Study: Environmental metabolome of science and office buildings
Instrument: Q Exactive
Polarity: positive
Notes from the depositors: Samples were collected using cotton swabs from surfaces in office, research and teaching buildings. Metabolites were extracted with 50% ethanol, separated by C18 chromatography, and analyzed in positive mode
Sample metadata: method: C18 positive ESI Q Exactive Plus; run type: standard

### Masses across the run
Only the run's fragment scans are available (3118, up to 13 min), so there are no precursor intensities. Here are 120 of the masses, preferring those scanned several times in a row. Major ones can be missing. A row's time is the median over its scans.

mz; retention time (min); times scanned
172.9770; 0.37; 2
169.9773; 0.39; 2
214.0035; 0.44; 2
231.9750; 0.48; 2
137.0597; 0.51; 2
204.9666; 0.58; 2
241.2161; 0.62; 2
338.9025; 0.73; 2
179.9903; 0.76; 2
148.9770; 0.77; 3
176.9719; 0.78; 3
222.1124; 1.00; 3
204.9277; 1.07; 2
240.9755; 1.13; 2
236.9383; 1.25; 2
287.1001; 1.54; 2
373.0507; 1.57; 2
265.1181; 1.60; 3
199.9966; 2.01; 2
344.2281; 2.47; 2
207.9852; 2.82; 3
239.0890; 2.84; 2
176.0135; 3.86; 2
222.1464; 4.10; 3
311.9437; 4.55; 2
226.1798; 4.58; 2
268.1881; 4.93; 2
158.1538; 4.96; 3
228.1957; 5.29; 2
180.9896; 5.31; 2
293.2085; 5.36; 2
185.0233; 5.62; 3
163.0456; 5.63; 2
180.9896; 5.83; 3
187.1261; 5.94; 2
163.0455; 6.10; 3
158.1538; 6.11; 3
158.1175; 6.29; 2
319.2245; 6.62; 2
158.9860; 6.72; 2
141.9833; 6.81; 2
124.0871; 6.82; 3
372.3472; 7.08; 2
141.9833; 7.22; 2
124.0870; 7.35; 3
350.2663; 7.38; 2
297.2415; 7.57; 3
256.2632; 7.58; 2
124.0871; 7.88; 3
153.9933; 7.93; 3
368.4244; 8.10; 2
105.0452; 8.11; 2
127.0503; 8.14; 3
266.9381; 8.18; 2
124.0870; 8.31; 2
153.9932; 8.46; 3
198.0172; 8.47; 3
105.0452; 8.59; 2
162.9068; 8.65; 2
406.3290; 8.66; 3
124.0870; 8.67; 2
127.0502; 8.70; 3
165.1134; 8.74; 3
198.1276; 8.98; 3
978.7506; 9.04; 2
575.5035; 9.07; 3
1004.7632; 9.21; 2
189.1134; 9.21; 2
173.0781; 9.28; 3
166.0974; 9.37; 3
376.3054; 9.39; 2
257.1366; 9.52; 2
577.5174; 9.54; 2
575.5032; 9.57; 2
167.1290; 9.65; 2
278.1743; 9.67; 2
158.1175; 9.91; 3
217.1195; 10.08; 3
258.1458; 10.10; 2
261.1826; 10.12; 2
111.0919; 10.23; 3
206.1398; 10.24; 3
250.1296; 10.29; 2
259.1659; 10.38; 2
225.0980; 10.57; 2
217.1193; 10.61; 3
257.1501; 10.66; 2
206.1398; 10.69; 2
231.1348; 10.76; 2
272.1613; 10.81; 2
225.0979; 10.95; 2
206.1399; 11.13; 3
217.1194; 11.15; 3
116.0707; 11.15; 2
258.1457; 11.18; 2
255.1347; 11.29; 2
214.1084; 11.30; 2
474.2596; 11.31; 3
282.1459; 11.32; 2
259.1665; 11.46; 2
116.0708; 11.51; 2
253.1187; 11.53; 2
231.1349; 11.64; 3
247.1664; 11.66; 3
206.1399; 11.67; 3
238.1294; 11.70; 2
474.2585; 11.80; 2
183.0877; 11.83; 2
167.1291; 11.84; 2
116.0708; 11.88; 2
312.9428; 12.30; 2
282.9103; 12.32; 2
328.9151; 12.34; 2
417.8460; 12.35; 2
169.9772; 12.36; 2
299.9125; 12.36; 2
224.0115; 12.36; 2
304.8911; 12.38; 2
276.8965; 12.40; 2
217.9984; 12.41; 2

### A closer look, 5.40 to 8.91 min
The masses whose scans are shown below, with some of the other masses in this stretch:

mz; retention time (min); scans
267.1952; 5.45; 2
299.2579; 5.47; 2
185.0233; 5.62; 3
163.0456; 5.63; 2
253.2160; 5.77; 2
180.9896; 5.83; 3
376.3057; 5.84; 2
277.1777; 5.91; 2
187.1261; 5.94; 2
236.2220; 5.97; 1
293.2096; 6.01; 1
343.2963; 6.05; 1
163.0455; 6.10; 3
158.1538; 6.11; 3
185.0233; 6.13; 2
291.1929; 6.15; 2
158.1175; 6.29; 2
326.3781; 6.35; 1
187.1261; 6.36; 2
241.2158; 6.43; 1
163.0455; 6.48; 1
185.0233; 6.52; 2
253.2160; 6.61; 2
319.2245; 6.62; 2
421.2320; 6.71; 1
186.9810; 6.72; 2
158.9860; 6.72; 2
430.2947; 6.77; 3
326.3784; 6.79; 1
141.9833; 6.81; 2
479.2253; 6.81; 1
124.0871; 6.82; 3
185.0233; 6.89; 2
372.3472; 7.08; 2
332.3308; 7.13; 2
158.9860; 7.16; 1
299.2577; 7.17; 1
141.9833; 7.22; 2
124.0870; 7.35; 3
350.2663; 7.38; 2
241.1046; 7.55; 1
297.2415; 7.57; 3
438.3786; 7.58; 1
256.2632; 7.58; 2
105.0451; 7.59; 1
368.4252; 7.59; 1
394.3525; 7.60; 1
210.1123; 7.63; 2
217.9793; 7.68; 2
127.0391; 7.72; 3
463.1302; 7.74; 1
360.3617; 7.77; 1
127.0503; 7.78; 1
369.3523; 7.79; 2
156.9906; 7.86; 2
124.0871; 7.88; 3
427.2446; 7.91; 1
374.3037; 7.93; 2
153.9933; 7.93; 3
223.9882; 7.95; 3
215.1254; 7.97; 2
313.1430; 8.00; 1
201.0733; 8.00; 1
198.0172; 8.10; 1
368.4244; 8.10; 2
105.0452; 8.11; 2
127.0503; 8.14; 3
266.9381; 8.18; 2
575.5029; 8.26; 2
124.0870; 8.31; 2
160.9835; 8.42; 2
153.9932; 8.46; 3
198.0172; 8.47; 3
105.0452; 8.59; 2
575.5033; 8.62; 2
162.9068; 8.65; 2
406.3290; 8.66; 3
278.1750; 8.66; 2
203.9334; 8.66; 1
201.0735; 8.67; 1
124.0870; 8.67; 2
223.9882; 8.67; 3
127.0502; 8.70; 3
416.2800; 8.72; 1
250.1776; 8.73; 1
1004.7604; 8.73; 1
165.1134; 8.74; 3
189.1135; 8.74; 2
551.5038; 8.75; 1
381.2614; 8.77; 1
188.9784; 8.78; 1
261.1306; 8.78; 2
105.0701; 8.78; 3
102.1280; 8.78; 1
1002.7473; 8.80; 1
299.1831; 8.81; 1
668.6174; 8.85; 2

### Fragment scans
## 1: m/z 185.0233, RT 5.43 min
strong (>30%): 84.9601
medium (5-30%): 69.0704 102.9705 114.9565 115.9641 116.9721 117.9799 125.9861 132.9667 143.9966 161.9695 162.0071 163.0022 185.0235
Likely inorganic or metal-containing ion.

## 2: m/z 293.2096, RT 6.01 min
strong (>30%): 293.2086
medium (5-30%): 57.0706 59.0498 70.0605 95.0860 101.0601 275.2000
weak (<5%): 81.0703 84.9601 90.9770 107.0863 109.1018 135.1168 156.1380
Losses from the precursor: H2O to 275.2000. Fragments with one fitting formula: 135.1168 C10H15+, 109.1018 C8H13+, 101.0601 C5H9O2+, 95.0860 C7H11+, 81.0703 C6H9+, 59.0498 C3H7O+, 57.0706 C4H9+. No confident formula. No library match.

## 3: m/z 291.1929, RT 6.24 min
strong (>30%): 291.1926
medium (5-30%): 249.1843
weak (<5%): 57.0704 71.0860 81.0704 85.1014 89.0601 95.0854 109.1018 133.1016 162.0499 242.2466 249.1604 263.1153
Ion formula probably C16H28NaO3+. This ion alone may not settle the call.

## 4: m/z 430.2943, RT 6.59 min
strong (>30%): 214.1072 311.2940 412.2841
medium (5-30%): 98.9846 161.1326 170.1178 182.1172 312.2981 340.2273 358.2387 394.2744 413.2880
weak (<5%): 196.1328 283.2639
The ion is C26H40NO4+.
Assigned peaks: 412.2841 = C26H38NO3+ (loss of H2O) | 394.2744 = C26H36NO2+ (loss of 2 H2O) | 358.2387 = C22H32NO3+ (loss of C4H8O) | 340.2273 = C22H30NO2+ (loss of C4H10O2) | 283.2639 = C18H35O2+ (loss of C8H5NO2) | 214.1072 = C10H16NO4+ | 196.1328 = C11H18NO2+ | 182.1172 = C10H16NO2+ | 170.1178 = C9H16NO2+ | 161.1326 = C12H17+

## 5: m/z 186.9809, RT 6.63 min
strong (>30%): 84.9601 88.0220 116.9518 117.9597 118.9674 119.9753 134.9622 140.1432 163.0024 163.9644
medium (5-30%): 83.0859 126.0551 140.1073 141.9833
No confident formula. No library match.

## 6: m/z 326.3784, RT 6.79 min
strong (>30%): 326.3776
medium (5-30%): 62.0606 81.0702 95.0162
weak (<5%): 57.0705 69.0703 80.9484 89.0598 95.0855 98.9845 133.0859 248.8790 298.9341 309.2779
Ion formula probably C22H48N+. This scan alone may not settle the call.

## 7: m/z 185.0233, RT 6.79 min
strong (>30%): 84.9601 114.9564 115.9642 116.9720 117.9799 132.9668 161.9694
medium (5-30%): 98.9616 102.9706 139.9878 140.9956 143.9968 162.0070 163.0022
Likely inorganic or metal-containing ion.

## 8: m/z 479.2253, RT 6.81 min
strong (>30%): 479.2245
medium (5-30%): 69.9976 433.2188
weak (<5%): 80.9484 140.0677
Ion formula probably C23H36NaO9+.

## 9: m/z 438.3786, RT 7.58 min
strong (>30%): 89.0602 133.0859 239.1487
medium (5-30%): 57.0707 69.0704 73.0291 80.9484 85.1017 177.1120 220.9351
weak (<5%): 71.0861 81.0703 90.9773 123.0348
Ion C23H52NO6+, likely [M+NH4]+ of C23H48O6; structure open. Class: Organooxygen compounds.
Candidates for C23H48O6 [M+NH4]+, with the chance of each: 2-[2-[2-[2-(2-tridecoxyethoxy)ethoxy]ethoxy]ethoxy]ethanol, CCCCCCCCCCCCCOCCOCCOCCOCCOCCO 13% | CCCCCCCCCCCC(C)OCCOCCOCCOCCOCCO (in silico) 8% | CCCCCCCC(CCCCC)OCCOCCOCCOCCOCCO 3% | not listed 76%
Assigned peaks: 239.1487 = C10H23O6+ (loss of C13H29N) | 85.1017 = C6H13+ | 73.0291 = C3H5O2+ | 69.0704 = C5H9+ | 57.0707 = C4H9+

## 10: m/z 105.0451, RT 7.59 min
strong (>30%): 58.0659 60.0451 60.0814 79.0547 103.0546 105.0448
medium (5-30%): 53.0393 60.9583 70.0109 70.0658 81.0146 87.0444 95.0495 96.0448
No confident formula. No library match.

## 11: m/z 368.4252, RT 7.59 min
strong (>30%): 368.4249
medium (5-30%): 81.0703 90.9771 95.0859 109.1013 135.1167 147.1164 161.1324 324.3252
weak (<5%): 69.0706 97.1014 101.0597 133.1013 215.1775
Ion formula probably C25H54N+. This scan alone may not settle the call.

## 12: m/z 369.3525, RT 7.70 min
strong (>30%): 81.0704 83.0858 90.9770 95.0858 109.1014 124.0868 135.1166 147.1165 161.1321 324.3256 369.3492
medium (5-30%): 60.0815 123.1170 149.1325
The ion is C27H45+. Class: Steroids and steroid derivatives.
Candidates, with the chance of each: Cholestan-3-One, CC(C)CCCC(C)C1CCC2C3CCC4CC(=O)CCC4(C)C3CCC12C as [M+H-H2O]+ 18% | 5-beta-cholestan-3-beta,6-beta-diol, CC(C)CCCC(C)C1CCC2C3CC(O)C4CC(O)CCC4(C)C3CCC12C as [M+H-2H2O]+ 7% | 5beta-cholestane-3alpha,7alpha-diol, CC(C)CCCC(C)C1CCC2C3C(O)CC4CC(O)CCC4(C)C3CCC12C as [M+H-2H2O]+ 6% | 5alpha-Hydroxycholesterol, CC(C)CCCC(C)C1CCC2C3CCC4(O)CC(O)CCC4(C)C3CCC12C as [M+H-2H2O]+ 6% | CC(C)CCCC(C)C1CCC2C3CCC4CC(O)CC(O)C4(C)C3CCC12C as [M+H-2H2O]+ 5% | not listed 58%
Assigned peaks: 369.3492 = C27H45+ (precursor) | 161.1321 = C12H17+ | 149.1325 = C11H17+ | 147.1165 = C11H15+ | 135.1166 = C10H15+ | 123.1170 = C9H15+ | 109.1014 = C8H13+ | 95.0858 = C7H11+ | 83.0858 = C6H11+ | 81.0704 = C6H9+

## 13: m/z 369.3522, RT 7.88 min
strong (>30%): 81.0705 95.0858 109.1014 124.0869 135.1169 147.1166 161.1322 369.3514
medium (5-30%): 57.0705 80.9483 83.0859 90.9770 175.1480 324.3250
The ion is C27H45+. Class: Steroids and steroid derivatives.
Assigned peaks: 369.3514 = C27H45+ (precursor) | 175.1480 = C13H19+ (loss of C14H26) | 161.1322 = C12H17+ | 147.1166 = C11H15+ | 135.1169 = C10H15+ | 109.1014 = C8H13+ | 95.0858 = C7H11+ | 83.0859 = C6H11+ | 81.0705 = C6H9+ | 57.0705 = C4H9+

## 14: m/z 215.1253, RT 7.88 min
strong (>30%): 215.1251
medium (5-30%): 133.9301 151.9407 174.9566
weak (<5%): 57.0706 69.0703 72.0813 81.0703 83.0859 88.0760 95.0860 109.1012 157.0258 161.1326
Ion formula probably C9H20NaO4+. This spectrum alone may not be enough to confirm it.

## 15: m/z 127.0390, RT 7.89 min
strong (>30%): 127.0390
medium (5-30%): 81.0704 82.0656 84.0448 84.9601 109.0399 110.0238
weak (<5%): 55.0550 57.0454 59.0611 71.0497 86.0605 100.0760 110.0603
The ion is C6H7O3+. This scan alone may not settle the call.

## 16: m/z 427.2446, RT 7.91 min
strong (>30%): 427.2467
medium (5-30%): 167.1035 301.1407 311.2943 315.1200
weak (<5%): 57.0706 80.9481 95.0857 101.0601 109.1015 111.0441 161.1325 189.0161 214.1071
Ion C24H36NaO5+, likely [M+Na]+ of C24H36O5; structure open.
Candidates for C24H36O5 [M+Na]+, with the chance of each: 2-O-octanoyl 1-O-octyl benzene-1,2-dicarboxylate, CCCCCCCCOC(=O)c1ccccc1C(=O)OC(=O)CCCCCCC 28% | not listed 72%
Assigned peaks: 427.2467 = C24H36NaO5+ (precursor) | 315.1200 = C16H20NaO5+ (loss of C8H16) | 301.1407 = C16H22NaO4+ (loss of C8H14O) | 189.0161 = C8H6NaO4+ | 161.1325 = C12H17+ | 111.0441 = C6H7O2+ | 109.1015 = C8H13+ | 101.0601 = C5H9O2+ | 95.0857 = C7H11+ | 57.0706 = C4H9+

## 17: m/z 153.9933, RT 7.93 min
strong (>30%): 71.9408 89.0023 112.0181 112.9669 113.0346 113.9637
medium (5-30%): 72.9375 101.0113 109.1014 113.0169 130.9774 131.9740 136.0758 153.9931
No confident formula. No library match.

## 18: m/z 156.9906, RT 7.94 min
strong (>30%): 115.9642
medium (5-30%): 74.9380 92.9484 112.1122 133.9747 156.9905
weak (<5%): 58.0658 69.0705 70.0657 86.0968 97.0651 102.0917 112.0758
Likely inorganic or metal-containing ion.

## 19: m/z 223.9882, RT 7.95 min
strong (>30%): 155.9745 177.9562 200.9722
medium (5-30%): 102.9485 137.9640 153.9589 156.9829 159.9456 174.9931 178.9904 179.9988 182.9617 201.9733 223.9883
Likely inorganic or metal-containing ion.

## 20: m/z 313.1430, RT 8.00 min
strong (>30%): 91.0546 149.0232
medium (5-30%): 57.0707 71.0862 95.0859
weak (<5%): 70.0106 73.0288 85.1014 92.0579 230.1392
Tentatively Benzyl butyl phthalate, CCCCOC(=O)c1ccccc1C(=O)OCc1ccccc1 or a related isomer (C19H20O4, [M+H]+). Class: Benzene and substituted derivatives.
Assigned peaks: 149.0232 = C8H5O3+ (loss of C11H16O) | 95.0859 = C7H11+ | 91.0546 = C7H7+ | 71.0862 = C5H11+ | 57.0707 = C4H9+

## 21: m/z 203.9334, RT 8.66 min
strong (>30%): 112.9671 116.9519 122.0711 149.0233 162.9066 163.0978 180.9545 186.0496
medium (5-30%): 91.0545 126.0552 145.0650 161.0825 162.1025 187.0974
No confident formula. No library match.

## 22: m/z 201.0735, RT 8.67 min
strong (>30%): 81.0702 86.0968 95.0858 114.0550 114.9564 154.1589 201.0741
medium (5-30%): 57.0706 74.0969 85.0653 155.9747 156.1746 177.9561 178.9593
Fragments with one fitting formula: 85.0653 C5H9O+, 57.0706 C4H9+. No confident formula. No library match.

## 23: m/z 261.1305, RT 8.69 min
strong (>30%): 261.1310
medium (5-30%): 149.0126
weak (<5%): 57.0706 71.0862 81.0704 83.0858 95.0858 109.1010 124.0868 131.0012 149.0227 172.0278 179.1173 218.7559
Fragments with one fitting formula: 124.0868 C6H10N3+, 109.1010 C8H13+, 95.0858 C7H11+, 83.0858 C6H11+, 81.0704 C6H9+, 71.0862 C5H11+, 57.0706 C4H9+. No confident formula. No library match.

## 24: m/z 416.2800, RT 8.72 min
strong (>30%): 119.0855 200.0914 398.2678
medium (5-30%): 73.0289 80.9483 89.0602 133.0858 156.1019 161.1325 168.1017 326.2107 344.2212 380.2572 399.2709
Ion C25H38NO4+, likely [M+H]+ of C25H37NO4; structure open.
Candidates for C25H37NO4 [M+H]+, with the chance of each: CC1CC(C)C2C(C=CC(C3(C)OC3C)C2C(=O)C2=C(O)C(C(C)C)N(C)C2=O)C1 27% | not listed 73%
Assigned peaks: 200.0914 = C9H14NO4+ | 168.1017 = C9H14NO2+ | 161.1325 = C12H17+ | 156.1019 = C8H14NO2+ | 119.0855 = C9H11+ | 73.0289 = C3H5O2+

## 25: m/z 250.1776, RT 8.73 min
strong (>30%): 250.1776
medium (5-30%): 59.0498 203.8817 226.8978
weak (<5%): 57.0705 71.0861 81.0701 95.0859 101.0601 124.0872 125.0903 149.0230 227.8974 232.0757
The ion is C13H25NNaO2+. This ion alone may not settle the call.

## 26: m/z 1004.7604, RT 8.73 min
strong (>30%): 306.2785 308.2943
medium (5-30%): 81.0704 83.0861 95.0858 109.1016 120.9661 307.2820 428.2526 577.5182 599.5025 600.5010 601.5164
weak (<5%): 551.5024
Fragments with one fitting formula: 109.1016 C8H13+, 95.0858 C7H11+, 83.0861 C6H11+, 81.0704 C6H9+. No confident formula. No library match.

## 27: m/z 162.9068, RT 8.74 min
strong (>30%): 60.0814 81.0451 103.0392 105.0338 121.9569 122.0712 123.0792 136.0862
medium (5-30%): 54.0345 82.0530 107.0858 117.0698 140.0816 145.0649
No confident formula. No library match.

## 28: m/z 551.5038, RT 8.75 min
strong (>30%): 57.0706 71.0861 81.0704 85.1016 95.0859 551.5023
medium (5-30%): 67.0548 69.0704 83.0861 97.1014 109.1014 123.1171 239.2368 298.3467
Ion formula probably C35H67O4+.
Assigned peaks: 551.5023 = C35H67O4+ (precursor) | 239.2368 = C16H31O+ | 123.1171 = C9H15+ | 109.1014 = C8H13+ | 97.1014 = C7H13+ | 95.0859 = C7H11+ | 85.1016 = C6H13+ | 83.0861 = C6H11+ | 81.0704 = C6H9+ | 71.0861 = C5H11+ | 69.0704 = C5H9+ | 67.0548 = C5H7+ | 57.0706 = C4H9+

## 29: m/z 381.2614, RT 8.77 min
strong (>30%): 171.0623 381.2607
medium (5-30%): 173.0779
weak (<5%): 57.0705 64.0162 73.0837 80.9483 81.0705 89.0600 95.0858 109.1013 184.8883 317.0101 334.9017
Ion formula probably C20H38NaO5+.
Assigned peaks: 381.2607 = C20H38NaO5+ (precursor) | 173.0779 = C6H14NaO4+ | 171.0623 = C6H12NaO4+ | 95.0858 = C7H11+ | 57.0705 = C4H9+

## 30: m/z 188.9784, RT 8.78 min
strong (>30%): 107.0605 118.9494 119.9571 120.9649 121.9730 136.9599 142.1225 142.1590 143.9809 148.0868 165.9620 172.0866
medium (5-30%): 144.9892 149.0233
Likely inorganic or metal-containing ion.

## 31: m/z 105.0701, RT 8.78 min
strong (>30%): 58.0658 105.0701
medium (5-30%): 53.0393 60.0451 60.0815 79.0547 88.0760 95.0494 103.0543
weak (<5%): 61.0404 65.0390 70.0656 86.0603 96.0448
Fragments with one fitting formula: 103.0543 C8H7+, 79.0547 C6H7+, 65.0390 C5H5+, 53.0393 C4H5+. No confident formula. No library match.

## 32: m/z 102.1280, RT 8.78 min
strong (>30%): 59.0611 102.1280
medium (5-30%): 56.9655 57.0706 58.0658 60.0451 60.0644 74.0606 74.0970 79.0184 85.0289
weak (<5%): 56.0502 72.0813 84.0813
The ion is C6H16N+. Much of the strong signal is not assigned to this ion.

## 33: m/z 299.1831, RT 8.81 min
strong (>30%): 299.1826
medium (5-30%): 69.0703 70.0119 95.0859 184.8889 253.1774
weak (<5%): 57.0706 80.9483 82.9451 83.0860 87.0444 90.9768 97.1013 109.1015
Ion formula probably C14H28NaO5+.
Candidates for C14H28O5 [M+Na]+, with the chance of each: 2,3,14-trihydroxytetradecanoic acid, O=C(O)C(O)C(O)CCCCCCCCCCCO 18% | not listed 82%
Assigned peaks: 299.1826 = C14H28NaO5+ (precursor) | 253.1774 = C13H26NaO3+ (loss of CH2O2) | 109.1015 = C8H13+ | 97.1013 = C7H13+ | 95.0859 = C7H11+ | 87.0444 = C4H7O2+ | 83.0860 = C6H11+ | 69.0703 = C5H9+ | 57.0706 = C4H9+

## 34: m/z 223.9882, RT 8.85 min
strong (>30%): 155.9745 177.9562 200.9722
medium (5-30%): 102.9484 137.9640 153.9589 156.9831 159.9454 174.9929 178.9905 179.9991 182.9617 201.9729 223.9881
Likely inorganic or metal-containing ion.

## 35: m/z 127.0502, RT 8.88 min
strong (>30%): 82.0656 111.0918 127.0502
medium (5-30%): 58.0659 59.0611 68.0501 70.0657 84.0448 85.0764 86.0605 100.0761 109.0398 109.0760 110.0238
Ion C5H7N2O2+, likely [M+H]+ of C5H6N2O2; structure open.

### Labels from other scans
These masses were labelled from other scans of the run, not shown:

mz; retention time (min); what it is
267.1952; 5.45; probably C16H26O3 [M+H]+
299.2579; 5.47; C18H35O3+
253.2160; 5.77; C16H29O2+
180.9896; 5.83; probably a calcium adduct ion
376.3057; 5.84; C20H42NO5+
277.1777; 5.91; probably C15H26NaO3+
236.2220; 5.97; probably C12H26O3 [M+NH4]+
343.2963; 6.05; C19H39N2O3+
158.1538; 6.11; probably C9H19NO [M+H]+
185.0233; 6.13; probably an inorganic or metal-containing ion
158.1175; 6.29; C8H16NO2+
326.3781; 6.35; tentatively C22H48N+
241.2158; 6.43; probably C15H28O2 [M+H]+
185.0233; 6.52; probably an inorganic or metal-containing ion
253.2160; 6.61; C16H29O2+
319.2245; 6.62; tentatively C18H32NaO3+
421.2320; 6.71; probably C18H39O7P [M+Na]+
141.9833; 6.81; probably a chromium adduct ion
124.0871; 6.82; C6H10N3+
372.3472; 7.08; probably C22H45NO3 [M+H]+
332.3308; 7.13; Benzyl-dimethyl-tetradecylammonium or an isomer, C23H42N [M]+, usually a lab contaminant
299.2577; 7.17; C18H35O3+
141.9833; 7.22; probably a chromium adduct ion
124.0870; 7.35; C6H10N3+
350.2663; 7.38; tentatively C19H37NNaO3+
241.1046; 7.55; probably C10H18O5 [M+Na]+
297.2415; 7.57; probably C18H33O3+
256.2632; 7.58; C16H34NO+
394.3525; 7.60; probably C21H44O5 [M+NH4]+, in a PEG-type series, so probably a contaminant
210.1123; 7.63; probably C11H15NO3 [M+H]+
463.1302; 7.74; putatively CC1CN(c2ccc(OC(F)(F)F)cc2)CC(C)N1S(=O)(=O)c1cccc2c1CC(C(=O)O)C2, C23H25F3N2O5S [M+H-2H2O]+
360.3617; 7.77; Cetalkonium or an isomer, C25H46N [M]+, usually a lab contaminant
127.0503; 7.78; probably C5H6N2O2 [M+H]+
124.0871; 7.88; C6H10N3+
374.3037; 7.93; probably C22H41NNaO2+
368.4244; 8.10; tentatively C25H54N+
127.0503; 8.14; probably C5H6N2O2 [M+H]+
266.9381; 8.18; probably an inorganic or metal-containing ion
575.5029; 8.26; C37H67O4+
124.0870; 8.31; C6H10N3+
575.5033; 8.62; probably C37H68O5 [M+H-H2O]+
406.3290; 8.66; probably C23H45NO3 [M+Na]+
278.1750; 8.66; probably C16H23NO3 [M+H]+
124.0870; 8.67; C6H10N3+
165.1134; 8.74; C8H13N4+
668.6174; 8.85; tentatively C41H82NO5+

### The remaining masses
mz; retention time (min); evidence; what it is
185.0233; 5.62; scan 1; probably an inorganic or metal-containing ion
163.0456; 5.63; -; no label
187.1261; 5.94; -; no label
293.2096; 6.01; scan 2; no label
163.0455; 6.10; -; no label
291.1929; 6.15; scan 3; tentatively C16H28NaO3+
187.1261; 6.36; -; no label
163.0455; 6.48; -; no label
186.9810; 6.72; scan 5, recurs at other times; no label (perhaps background, or a peak's tail)
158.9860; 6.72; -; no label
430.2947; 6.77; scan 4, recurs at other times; C26H40NO4+ (perhaps background, or a peak's tail)
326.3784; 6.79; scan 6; tentatively C22H48N+
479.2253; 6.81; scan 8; tentatively C23H36NaO9+
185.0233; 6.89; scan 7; probably an inorganic or metal-containing ion
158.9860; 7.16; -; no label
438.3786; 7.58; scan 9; probably C23H48O6 [M+NH4]+, in a PEG-type series, so probably a contaminant
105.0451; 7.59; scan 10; no label
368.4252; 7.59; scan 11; tentatively C25H54N+
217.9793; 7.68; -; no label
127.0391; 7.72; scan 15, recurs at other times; probably C6H7O3+ (perhaps background, or a peak's tail)
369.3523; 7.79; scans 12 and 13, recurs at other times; C27H45+ (perhaps background, or a peak's tail)
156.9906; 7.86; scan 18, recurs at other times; probably an inorganic or metal-containing ion (perhaps background, or a peak's tail)
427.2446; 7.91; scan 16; probably C24H36O5 [M+Na]+
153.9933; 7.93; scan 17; no label
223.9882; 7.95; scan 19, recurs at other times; probably an inorganic or metal-containing ion (perhaps background, or a peak's tail)
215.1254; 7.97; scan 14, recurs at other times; tentatively C9H20NaO4+ (perhaps background, or a peak's tail)
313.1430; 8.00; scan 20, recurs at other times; tentatively Benzyl butyl phthalate or an isomer, C19H20O4 [M+H]+, usually a lab contaminant (perhaps background, or a peak's tail)
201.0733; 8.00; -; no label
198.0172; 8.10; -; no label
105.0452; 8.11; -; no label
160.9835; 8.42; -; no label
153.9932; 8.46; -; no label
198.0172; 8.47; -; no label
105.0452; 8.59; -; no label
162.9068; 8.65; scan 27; no label
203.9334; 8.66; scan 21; no label
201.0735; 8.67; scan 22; no label
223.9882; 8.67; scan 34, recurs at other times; probably an inorganic or metal-containing ion (perhaps background, or a peak's tail)
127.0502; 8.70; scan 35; probably C5H6N2O2 [M+H]+
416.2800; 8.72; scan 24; probably C25H37NO4 [M+H]+
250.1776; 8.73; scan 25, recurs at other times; probably C13H25NNaO2+ (perhaps background, or a peak's tail)
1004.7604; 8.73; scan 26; no label
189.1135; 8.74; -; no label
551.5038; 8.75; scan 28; tentatively C35H67O4+
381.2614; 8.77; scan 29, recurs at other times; tentatively C20H38NaO5+ (perhaps background, or a peak's tail)
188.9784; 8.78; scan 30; probably an inorganic or metal-containing ion
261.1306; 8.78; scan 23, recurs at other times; no label (perhaps background, or a peak's tail)
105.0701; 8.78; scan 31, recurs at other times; no label (perhaps background, or a peak's tail)
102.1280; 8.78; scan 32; probably C6H16N+ (the spectrum may be mixed)
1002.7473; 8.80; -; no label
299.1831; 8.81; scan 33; tentatively C14H28NaO5+